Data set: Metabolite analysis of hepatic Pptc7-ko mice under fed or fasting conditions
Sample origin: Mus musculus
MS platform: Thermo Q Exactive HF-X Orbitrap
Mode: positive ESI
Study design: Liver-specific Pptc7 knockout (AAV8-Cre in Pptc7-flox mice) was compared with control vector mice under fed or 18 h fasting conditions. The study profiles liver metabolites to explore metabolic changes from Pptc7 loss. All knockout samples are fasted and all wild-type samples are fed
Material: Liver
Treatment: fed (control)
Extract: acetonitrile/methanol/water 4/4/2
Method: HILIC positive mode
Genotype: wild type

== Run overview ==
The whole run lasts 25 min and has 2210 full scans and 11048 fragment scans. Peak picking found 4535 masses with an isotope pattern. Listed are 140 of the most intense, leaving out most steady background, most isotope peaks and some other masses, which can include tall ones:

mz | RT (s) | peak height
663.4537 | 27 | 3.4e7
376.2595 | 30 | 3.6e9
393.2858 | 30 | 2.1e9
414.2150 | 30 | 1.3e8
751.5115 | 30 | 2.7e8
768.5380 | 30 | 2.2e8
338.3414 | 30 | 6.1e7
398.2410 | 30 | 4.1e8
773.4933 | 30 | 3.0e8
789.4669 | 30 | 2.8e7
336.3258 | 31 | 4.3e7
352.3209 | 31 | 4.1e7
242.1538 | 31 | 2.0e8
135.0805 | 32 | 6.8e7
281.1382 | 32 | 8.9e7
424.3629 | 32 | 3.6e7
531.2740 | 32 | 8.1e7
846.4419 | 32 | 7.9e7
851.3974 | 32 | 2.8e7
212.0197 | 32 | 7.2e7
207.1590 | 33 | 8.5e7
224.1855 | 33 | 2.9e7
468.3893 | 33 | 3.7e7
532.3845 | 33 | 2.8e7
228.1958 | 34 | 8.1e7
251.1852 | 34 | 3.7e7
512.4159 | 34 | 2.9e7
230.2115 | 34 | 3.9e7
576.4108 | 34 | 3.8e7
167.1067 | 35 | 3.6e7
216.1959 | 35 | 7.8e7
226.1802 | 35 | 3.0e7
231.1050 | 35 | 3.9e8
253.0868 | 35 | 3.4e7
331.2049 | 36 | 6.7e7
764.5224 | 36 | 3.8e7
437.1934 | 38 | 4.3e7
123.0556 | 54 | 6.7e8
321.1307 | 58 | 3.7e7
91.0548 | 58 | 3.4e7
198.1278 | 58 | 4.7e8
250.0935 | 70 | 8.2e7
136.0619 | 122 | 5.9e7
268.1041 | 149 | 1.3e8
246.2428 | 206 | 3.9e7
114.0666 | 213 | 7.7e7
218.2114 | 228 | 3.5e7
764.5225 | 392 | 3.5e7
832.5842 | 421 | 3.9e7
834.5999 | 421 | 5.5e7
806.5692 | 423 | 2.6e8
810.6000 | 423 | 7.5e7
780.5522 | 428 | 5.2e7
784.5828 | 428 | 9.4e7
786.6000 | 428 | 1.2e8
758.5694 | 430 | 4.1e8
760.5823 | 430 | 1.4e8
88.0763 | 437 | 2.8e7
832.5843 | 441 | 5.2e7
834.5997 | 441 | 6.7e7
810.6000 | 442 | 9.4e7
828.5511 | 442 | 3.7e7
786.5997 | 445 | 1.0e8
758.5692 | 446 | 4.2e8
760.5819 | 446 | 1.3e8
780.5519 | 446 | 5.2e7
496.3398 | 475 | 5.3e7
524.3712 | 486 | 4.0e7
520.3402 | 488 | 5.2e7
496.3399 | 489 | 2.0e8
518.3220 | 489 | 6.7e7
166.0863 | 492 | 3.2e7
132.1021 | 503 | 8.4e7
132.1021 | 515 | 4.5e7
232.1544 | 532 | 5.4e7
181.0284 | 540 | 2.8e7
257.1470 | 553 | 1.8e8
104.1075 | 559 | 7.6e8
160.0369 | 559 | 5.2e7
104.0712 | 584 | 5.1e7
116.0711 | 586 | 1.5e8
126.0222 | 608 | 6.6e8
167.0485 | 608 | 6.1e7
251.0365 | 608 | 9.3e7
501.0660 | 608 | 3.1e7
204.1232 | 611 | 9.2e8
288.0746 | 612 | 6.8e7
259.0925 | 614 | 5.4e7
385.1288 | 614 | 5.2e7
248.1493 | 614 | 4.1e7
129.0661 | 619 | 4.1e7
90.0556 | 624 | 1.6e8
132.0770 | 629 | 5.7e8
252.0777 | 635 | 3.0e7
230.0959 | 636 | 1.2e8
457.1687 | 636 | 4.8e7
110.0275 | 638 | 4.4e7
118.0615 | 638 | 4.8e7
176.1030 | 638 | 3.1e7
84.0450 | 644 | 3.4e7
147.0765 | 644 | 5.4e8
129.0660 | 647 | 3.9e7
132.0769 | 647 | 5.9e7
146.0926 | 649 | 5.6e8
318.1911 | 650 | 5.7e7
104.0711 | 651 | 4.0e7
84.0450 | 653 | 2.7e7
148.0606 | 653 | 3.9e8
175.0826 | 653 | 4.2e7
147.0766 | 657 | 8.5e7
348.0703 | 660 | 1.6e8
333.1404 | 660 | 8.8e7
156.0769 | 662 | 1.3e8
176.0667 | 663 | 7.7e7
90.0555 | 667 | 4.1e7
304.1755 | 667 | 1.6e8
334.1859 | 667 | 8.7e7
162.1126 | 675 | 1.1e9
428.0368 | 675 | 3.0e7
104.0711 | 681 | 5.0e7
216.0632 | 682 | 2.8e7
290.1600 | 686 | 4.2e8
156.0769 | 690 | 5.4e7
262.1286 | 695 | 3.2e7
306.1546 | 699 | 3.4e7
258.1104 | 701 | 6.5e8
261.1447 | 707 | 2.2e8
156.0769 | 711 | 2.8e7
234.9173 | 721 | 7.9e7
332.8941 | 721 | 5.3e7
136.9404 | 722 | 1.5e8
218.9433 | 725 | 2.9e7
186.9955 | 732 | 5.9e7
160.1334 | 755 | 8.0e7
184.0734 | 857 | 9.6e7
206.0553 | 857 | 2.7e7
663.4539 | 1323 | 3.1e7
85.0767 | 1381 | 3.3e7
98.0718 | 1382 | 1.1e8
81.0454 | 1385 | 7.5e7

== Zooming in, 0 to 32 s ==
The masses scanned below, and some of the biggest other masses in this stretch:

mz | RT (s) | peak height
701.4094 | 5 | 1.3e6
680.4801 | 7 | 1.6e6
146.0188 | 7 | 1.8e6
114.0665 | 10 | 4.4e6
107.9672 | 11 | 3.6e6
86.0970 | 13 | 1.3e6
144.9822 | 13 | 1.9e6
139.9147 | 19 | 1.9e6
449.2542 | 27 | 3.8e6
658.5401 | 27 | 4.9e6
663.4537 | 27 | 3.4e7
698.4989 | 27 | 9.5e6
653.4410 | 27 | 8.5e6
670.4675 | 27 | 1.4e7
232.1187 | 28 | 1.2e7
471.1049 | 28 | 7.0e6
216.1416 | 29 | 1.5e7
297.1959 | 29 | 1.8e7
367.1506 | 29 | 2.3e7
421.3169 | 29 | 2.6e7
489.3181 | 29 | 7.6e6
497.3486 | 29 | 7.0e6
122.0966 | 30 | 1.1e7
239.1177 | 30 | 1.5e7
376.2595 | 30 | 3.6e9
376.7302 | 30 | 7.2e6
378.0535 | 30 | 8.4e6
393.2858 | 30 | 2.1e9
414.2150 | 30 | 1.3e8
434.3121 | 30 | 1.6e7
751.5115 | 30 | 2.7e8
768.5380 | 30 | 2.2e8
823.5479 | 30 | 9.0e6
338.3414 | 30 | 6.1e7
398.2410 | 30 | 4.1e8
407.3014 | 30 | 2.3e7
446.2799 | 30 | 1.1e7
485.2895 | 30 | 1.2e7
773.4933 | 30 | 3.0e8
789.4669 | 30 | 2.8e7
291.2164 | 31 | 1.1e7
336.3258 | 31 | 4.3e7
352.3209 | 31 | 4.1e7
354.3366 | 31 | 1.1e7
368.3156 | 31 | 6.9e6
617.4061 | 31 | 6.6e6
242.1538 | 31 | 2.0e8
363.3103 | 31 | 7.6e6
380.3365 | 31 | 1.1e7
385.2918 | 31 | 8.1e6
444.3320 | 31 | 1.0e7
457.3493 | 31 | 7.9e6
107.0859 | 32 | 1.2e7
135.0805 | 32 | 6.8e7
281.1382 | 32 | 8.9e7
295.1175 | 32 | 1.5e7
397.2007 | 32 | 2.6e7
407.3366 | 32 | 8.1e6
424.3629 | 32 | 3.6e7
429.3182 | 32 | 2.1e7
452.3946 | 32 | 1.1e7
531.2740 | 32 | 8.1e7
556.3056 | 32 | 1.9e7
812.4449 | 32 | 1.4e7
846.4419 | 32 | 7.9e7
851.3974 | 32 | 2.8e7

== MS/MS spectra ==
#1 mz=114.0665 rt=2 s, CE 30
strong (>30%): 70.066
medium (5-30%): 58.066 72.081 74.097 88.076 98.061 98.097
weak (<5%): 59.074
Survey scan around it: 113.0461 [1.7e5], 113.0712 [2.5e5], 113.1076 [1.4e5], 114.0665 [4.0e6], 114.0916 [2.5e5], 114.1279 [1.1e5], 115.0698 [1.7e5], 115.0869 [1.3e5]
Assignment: The ion is C4H8N3O+. This scan alone may not settle the call.

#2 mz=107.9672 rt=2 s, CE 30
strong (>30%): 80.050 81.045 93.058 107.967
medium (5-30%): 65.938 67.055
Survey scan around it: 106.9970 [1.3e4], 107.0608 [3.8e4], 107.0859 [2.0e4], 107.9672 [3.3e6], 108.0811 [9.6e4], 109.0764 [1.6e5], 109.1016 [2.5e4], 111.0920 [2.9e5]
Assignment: No annotation.

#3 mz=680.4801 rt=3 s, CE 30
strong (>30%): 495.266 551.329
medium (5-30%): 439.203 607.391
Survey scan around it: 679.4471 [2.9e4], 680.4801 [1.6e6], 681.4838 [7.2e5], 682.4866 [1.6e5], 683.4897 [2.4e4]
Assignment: Peaks explained: 551.329 C34H48O4P+, 495.266 C30H40O4P+. [M+NH4]+ of C42H63O4P; a weak lead is Tris(2,4-di-tert-butylphenyl)phosphate, CC(C)(C)c1ccc(OP(=O)(Oc2ccc(C(C)(C)C)cc2C(C)(C)C)Oc2ccc(C(C)(C)C)cc2C(C)(C)C)c(C(C)(C)C)c1 or something close to it. (p = 0.63). Class: Organic phosphoric acids and derivatives.
Chance of each structure for C42H63O4P [M+NH4]+: Tris(2,4-di-tert-butylphenyl)phosphate, CC(C)(C)c1ccc(OP(=O)(Oc2ccc(C(C)(C)C)cc2C(C)(C)C)Oc2ccc(C(C)(C)C)cc2C(C)(C)C)c(C(C)(C)C)c1, p=0.32; not listed, p=0.68

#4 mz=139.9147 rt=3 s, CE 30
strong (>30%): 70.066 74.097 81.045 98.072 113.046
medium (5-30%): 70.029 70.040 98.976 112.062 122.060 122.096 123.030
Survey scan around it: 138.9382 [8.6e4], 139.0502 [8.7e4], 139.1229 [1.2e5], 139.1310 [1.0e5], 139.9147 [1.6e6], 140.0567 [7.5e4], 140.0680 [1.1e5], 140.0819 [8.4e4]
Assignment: Unknown.

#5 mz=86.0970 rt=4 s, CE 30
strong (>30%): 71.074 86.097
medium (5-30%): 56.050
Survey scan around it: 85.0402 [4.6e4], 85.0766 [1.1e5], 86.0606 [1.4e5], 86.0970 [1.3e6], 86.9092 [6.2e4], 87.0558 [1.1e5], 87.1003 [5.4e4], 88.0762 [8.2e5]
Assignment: Best ion formula, uncertain: C5H12N+. (p = 0.84).
Chance of each structure: n,n,n-trimethylethenaminium, C=C[N+](C)(C)C as [M]+, p=0.17; diethyl(methanidylidene)azanium, [CH-]=[N+](CC)CC as [M+H]+, p=0.07; N-ethenyl-N-methylethanamine, C=CN(C)CC as [M+H]+, p=0.03; not listed, p=0.73

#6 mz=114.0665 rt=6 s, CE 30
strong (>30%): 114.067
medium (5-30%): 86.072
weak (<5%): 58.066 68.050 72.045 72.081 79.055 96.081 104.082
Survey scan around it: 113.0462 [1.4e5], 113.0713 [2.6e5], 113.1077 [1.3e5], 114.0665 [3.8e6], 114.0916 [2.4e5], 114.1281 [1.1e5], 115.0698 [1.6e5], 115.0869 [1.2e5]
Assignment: Assigned product ions: 86.072 C3H8N3+, 72.045 C3H6NO+, 58.066 C3H8N+. [M+H]+ of C4H7N3O; a weak lead is Creatinine, CN1CC(=O)NC1=N or something close to it. (p = 0.53). Class: Carboxylic acids and derivatives.
Chance of each structure: Creatinine, CN1CC(=O)NC1=N as [M+H]+, p=0.26; Creatine, CN(CC(=O)O)C(=N)N as [M+H-H2O]+, p=0.07; not listed, p=0.67

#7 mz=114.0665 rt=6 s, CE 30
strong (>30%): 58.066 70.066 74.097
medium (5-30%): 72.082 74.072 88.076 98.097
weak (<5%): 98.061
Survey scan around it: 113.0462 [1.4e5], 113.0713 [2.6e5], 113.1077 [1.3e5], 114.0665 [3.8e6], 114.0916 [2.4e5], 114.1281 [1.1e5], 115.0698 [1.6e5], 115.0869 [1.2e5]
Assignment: The ion is C4H8N3O+. This scan alone may not settle the call.

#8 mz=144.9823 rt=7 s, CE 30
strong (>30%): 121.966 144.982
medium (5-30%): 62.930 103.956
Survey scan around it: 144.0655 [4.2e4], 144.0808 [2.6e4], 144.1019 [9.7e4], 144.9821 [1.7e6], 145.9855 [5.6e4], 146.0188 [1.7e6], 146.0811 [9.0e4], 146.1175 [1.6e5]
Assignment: Reads as inorganic or metal-containing ion. (p = 0.80)

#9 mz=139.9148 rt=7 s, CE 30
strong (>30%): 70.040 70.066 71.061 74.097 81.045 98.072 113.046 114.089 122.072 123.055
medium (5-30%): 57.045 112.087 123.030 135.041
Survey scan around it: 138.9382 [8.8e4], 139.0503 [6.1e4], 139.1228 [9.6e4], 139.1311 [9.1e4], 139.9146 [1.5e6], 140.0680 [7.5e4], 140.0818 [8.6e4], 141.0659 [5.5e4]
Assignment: Unassigned.

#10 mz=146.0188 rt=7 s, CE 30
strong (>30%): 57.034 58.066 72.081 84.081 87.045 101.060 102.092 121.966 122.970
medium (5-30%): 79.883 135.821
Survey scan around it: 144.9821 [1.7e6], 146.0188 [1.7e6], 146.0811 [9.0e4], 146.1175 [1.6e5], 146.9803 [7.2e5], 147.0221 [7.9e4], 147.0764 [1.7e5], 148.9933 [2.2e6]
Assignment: Not annotated.

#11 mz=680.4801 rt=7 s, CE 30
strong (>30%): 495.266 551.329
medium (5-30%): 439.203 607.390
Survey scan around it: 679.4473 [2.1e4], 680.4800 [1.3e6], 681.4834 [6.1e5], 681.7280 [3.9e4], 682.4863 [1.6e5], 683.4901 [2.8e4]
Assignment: [M+NH4]+ of C42H63O4P; a weak lead is Tris(2,4-di-tert-butylphenyl)phosphate, CC(C)(C)c1ccc(OP(=O)(Oc2ccc(C(C)(C)C)cc2C(C)(C)C)Oc2ccc(C(C)(C)C)cc2C(C)(C)C)c(C(C)(C)C)c1 or something close to it. (p = 0.60).
Chance of each structure for C42H63O4P [M+NH4]+: Tris(2,4-di-tert-butylphenyl)phosphate, CC(C)(C)c1ccc(OP(=O)(Oc2ccc(C(C)(C)C)cc2C(C)(C)C)Oc2ccc(C(C)(C)C)cc2C(C)(C)C)c(C(C)(C)C)c1, p=0.23; tris(3,5-ditert-butylphenyl) phosphate, CC(C)(C)c1cc(OP(=O)(Oc2cc(C(C)(C)C)cc(C(C)(C)C)c2)Oc2cc(C(C)(C)C)cc(C(C)(C)C)c2)cc(C(C)(C)C)c1, p=0.03; not listed, p=0.74

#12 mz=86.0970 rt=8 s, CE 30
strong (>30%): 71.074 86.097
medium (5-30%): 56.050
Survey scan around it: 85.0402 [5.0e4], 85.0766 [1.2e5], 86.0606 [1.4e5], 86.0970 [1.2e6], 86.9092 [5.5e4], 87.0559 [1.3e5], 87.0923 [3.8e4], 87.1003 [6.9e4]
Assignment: Best ion formula, uncertain: C5H12N+. (p = 0.84).
Chance of each structure: n,n,n-trimethylethenaminium, C=C[N+](C)(C)C as [M]+, p=0.17; diethyl(methanidylidene)azanium, [CH-]=[N+](CC)CC as [M+H]+, p=0.07; N-ethenyl-N-methylethanamine, C=CN(C)CC as [M+H]+, p=0.03; not listed, p=0.73

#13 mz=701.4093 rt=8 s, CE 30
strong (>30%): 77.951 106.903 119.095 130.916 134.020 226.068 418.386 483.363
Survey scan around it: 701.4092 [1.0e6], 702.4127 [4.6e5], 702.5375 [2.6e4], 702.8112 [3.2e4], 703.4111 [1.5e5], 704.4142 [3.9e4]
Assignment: The ion is C42H63KO4P+. This ion alone may not settle the call.

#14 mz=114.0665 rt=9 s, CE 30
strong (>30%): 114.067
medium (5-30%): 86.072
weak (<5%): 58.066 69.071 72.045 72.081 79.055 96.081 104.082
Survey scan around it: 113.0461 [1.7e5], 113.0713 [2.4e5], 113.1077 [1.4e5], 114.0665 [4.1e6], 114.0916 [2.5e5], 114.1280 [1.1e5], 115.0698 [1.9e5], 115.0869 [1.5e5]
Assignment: Fragment formulas: 86.072 C3H8N3+, 72.045 C3H6NO+, 58.066 C3H8N+. [M+H]+ of C4H7N3O; a weak lead is Creatinine, CN1CC(=O)NC1=N or something close to it. (p = 0.53). Class: Carboxylic acids and derivatives.
Chance of each structure: Creatinine, CN1CC(=O)NC1=N as [M+H]+, p=0.27; Creatine, CN(CC(=O)O)C(=N)N as [M+H-H2O]+, p=0.07; not listed, p=0.66

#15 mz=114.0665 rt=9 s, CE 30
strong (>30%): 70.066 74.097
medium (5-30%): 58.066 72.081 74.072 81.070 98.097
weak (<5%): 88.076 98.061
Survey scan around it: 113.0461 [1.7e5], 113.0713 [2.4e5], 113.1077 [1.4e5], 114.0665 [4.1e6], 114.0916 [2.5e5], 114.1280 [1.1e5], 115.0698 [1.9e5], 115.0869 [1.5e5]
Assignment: The ion is C4H8N3O+. This scan alone may not settle the call.

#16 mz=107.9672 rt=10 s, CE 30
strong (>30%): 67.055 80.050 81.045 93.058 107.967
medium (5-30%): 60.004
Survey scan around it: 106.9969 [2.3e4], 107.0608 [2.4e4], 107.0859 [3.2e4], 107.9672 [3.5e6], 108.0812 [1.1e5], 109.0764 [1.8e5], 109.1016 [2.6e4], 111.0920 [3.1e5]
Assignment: No confident match or formula.

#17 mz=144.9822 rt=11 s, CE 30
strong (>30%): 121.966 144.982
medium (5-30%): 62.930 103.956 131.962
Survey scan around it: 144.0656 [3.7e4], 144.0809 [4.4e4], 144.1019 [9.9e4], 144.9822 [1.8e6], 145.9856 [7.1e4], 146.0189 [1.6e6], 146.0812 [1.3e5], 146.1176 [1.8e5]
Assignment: Reads as inorganic or metal-containing ion. (p = 0.80)

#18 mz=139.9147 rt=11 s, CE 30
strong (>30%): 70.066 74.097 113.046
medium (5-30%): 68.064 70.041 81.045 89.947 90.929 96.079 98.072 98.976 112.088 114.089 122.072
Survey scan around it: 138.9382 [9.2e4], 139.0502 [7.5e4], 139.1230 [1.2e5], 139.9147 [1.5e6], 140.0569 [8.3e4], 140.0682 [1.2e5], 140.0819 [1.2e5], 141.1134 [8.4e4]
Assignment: No confident match or formula.

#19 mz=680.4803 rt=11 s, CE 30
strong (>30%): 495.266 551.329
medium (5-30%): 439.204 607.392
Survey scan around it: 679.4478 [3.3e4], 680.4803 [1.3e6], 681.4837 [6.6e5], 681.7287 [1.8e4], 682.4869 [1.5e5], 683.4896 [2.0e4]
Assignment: Peaks explained: 551.329 C34H48O4P+, 495.266 C30H40O4P+. [M+NH4]+ of C42H63O4P; a weak lead is Tris(2,4-di-tert-butylphenyl)phosphate, CC(C)(C)c1ccc(OP(=O)(Oc2ccc(C(C)(C)C)cc2C(C)(C)C)Oc2ccc(C(C)(C)C)cc2C(C)(C)C)c(C(C)(C)C)c1 or something close to it. (p = 0.63). Class: Organic phosphoric acids and derivatives.
Chance of each structure for C42H63O4P [M+NH4]+: Tris(2,4-di-tert-butylphenyl)phosphate, CC(C)(C)c1ccc(OP(=O)(Oc2ccc(C(C)(C)C)cc2C(C)(C)C)Oc2ccc(C(C)(C)C)cc2C(C)(C)C)c(C(C)(C)C)c1, p=0.32; not listed, p=0.68

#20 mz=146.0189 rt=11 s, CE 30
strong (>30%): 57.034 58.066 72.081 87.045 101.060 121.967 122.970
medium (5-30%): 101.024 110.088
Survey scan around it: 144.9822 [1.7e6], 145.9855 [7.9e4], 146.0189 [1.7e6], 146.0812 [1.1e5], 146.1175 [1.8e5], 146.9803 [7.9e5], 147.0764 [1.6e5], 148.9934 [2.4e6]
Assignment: No confident match or formula.

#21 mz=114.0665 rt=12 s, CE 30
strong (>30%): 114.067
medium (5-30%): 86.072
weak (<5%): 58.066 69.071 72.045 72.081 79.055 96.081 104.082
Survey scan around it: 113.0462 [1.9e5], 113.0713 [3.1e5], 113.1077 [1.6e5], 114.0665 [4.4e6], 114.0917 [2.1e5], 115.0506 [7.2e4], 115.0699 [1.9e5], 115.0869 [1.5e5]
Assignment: Fragment formulas: 86.072 C3H8N3+, 72.045 C3H6NO+, 58.066 C3H8N+. [M+H]+ of C4H7N3O; a weak lead is Creatinine, CN1CC(=O)NC1=N or something close to it. (p = 0.53). Class: Carboxylic acids and derivatives.
Chance of each structure: Creatinine, CN1CC(=O)NC1=N as [M+H]+, p=0.27; Creatine, CN(CC(=O)O)C(=N)N as [M+H-H2O]+, p=0.07; not listed, p=0.66

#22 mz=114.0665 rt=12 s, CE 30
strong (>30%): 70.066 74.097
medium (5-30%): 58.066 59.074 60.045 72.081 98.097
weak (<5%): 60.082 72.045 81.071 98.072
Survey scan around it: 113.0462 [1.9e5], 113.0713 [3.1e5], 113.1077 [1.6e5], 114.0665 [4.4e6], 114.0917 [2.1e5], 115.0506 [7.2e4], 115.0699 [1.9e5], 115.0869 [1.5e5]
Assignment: The ion is C4H8N3O+. This scan alone may not settle the call.

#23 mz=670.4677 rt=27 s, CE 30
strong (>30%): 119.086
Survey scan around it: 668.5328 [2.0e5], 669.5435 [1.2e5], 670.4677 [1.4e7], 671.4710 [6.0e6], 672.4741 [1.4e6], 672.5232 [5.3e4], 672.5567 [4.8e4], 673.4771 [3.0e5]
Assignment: Best ion formula, uncertain: C40H64NO7+. (p = 0.77)

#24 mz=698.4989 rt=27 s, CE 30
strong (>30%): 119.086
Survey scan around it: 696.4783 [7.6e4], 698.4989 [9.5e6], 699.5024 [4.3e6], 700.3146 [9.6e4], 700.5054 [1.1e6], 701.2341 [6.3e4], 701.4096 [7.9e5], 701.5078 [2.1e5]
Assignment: Ion C42H68NO7+; neutral C42H67NO7, RDBE 10; structure open.

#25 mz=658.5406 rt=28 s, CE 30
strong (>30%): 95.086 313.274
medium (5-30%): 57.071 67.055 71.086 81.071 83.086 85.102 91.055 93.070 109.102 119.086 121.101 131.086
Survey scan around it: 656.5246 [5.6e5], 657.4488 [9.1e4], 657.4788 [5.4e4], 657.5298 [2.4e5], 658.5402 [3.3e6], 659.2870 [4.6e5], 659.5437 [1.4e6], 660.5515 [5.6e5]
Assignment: Fragments: 313.274 C19H37O3+, 109.102 C8H13+, 95.086 C7H11+, 81.071 C6H9+, 71.086 C5H11+, 57.071 C4H9+. C41H72NO5+; most likely C41H68O5 as [M+NH4]+. No structure assigned. (p = 0.98) Class: Glycerolipids.

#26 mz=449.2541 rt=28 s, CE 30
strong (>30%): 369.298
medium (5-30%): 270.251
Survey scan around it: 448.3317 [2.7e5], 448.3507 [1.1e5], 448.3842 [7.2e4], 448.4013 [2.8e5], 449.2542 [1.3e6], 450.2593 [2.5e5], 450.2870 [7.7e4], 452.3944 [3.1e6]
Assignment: Mass differences fit SO3 to 369.298.

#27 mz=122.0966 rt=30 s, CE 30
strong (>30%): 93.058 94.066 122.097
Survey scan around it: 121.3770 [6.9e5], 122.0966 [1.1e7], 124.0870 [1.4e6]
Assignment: C8H12N+; most likely C8H11N as [M+H]+. No structure assigned. (p = 0.97). Class: Pyridines and derivatives.
Chance of each structure for C8H11N [M+H]+: N-ethylaniline, CCNc1ccccc1, p=0.35; Propylpyridine, CCCc1ccccn1, p=0.20; 5-Ethyl-2-methylpyridine, CCc1ccc(C)nc1, p=0.19; not listed, p=0.26

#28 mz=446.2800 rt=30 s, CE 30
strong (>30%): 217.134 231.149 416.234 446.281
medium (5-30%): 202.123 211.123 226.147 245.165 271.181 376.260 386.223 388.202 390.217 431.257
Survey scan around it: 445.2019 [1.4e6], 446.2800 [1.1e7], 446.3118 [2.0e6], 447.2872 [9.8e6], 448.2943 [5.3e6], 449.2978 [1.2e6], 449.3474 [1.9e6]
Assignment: Not annotated.

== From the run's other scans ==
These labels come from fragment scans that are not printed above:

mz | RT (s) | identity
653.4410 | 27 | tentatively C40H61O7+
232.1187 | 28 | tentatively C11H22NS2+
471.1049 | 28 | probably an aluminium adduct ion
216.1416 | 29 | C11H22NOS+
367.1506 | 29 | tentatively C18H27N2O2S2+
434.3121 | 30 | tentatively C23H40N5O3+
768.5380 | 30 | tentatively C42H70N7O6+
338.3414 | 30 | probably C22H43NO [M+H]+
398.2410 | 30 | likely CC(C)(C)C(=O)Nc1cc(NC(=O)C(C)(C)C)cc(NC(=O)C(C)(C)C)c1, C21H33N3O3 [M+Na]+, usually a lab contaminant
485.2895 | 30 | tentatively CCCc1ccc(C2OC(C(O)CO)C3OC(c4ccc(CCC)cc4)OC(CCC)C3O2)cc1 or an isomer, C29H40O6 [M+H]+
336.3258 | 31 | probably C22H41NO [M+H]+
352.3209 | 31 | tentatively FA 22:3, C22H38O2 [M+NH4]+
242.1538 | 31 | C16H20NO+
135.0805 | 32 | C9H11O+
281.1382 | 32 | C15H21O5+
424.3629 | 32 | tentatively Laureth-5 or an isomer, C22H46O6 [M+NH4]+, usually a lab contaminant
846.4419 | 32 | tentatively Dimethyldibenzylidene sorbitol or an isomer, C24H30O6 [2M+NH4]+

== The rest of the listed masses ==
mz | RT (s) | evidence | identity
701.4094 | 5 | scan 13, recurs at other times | probably C42H63KO4P+ (perhaps background, or a peak's tail)
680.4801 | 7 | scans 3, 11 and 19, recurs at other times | tentatively Tris(2,4-di-tert-butylphenyl)phosphate or an isomer, C42H63O4P [M+NH4]+, usually a lab contaminant (perhaps background, or a peak's tail)
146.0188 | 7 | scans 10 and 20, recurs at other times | not assigned (perhaps background, or a peak's tail)
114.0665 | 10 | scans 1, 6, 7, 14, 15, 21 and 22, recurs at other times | tentatively Creatinine or an isomer, C4H7N3O [M+H]+ (perhaps background, or a peak's tail)
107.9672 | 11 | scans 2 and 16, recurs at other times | not assigned (perhaps background, or a peak's tail)
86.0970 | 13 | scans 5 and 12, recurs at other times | tentatively C5H12N+ (perhaps background, or a peak's tail)
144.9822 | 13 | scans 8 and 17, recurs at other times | probably an inorganic or metal-containing ion (perhaps background, or a peak's tail)
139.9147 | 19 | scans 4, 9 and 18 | not assigned
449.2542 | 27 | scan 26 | not assigned
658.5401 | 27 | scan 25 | probably C41H68O5 [M+NH4]+
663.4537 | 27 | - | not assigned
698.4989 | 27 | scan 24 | C42H68NO7+
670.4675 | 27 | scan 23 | tentatively C40H64NO7+
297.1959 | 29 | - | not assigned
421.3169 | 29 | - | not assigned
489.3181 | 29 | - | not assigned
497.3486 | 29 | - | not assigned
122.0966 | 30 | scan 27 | probably C8H11N [M+H]+
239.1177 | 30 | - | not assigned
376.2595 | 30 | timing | probably [M+H]+ of the molecule that gives 398.2410 (C21H33N3O3), usually a lab contaminant
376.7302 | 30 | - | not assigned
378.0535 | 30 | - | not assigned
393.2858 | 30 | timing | probably [M+NH4]+ of the molecule that gives 398.2410 (C21H33N3O3), usually a lab contaminant
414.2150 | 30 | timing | probably [M+K]+ of the molecule that gives 398.2410 (C21H33N3O3), usually a lab contaminant
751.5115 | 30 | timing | probably [2M+H]+ of the molecule that gives 398.2410 (C21H33N3O3), usually a lab contaminant
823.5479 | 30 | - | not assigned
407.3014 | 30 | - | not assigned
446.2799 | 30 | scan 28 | not assigned
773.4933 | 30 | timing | probably [2M+Na]+ of the molecule that gives 398.2410 (C21H33N3O3), usually a lab contaminant
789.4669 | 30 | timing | probably [2M+K]+ of the molecule that gives 398.2410 (C21H33N3O3), usually a lab contaminant
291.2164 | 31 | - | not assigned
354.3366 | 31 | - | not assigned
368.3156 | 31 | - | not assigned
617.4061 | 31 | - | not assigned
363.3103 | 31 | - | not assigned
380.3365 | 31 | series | likely a PEG-type polymer or detergent, one of a series with steps of C2H4O
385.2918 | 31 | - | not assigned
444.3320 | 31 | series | likely a PEG-type polymer or detergent, one of a series with steps of C2H4O
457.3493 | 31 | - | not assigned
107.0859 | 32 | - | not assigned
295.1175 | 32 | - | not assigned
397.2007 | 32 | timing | probably [M+H-H2O]+ of the molecule that gives 846.4419 (tentatively Dimethyldibenzylidene sorbitol or an isomer)
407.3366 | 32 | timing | probably [M+H]+ of the molecule that gives 424.3629 (tentatively Laureth-5 or an isomer), usually a lab contaminant
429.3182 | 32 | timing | probably [M+Na]+ of the molecule that gives 424.3629 (tentatively Laureth-5 or an isomer), usually a lab contaminant
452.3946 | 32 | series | likely a PEG-type polymer or detergent, one of a series with steps of C2H4O
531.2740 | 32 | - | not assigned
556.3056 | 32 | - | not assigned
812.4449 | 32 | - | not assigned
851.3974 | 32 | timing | probably [2M+Na]+ of the molecule that gives 846.4419 (tentatively Dimethyldibenzylidene sorbitol or an isomer)

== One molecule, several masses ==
- At 30 s, 7 masses probably come from one molecule, likely CC(C)(C)C(=O)Nc1cc(NC(=O)C(C)(C)C)cc(NC(=O)C(C)(C)C)c1 (C21H33N3O3), usually a lab contaminant: 398.2410 [M+Na]+, 376.2595 [M+H]+, 393.2858 [M+NH4]+, 414.2150 [M+K]+, 751.5115 [2M+H]+, 773.4933 [2M+Na]+ and 789.4669 [2M+K]+.
- At 32 s, 3 masses probably come from one molecule, tentatively Laureth-5 or an isomer (C22H46O6), usually a lab contaminant: 424.3629 [M+NH4]+, 407.3366 [M+H]+ and 429.3182 [M+Na]+.
- At 32 s, 3 masses probably come from one molecule, tentatively Dimethyldibenzylidene sorbitol or an isomer (C24H30O6): 846.4419 [2M+NH4]+, 397.2007 [M+H-H2O]+ and 851.3974 [2M+Na]+.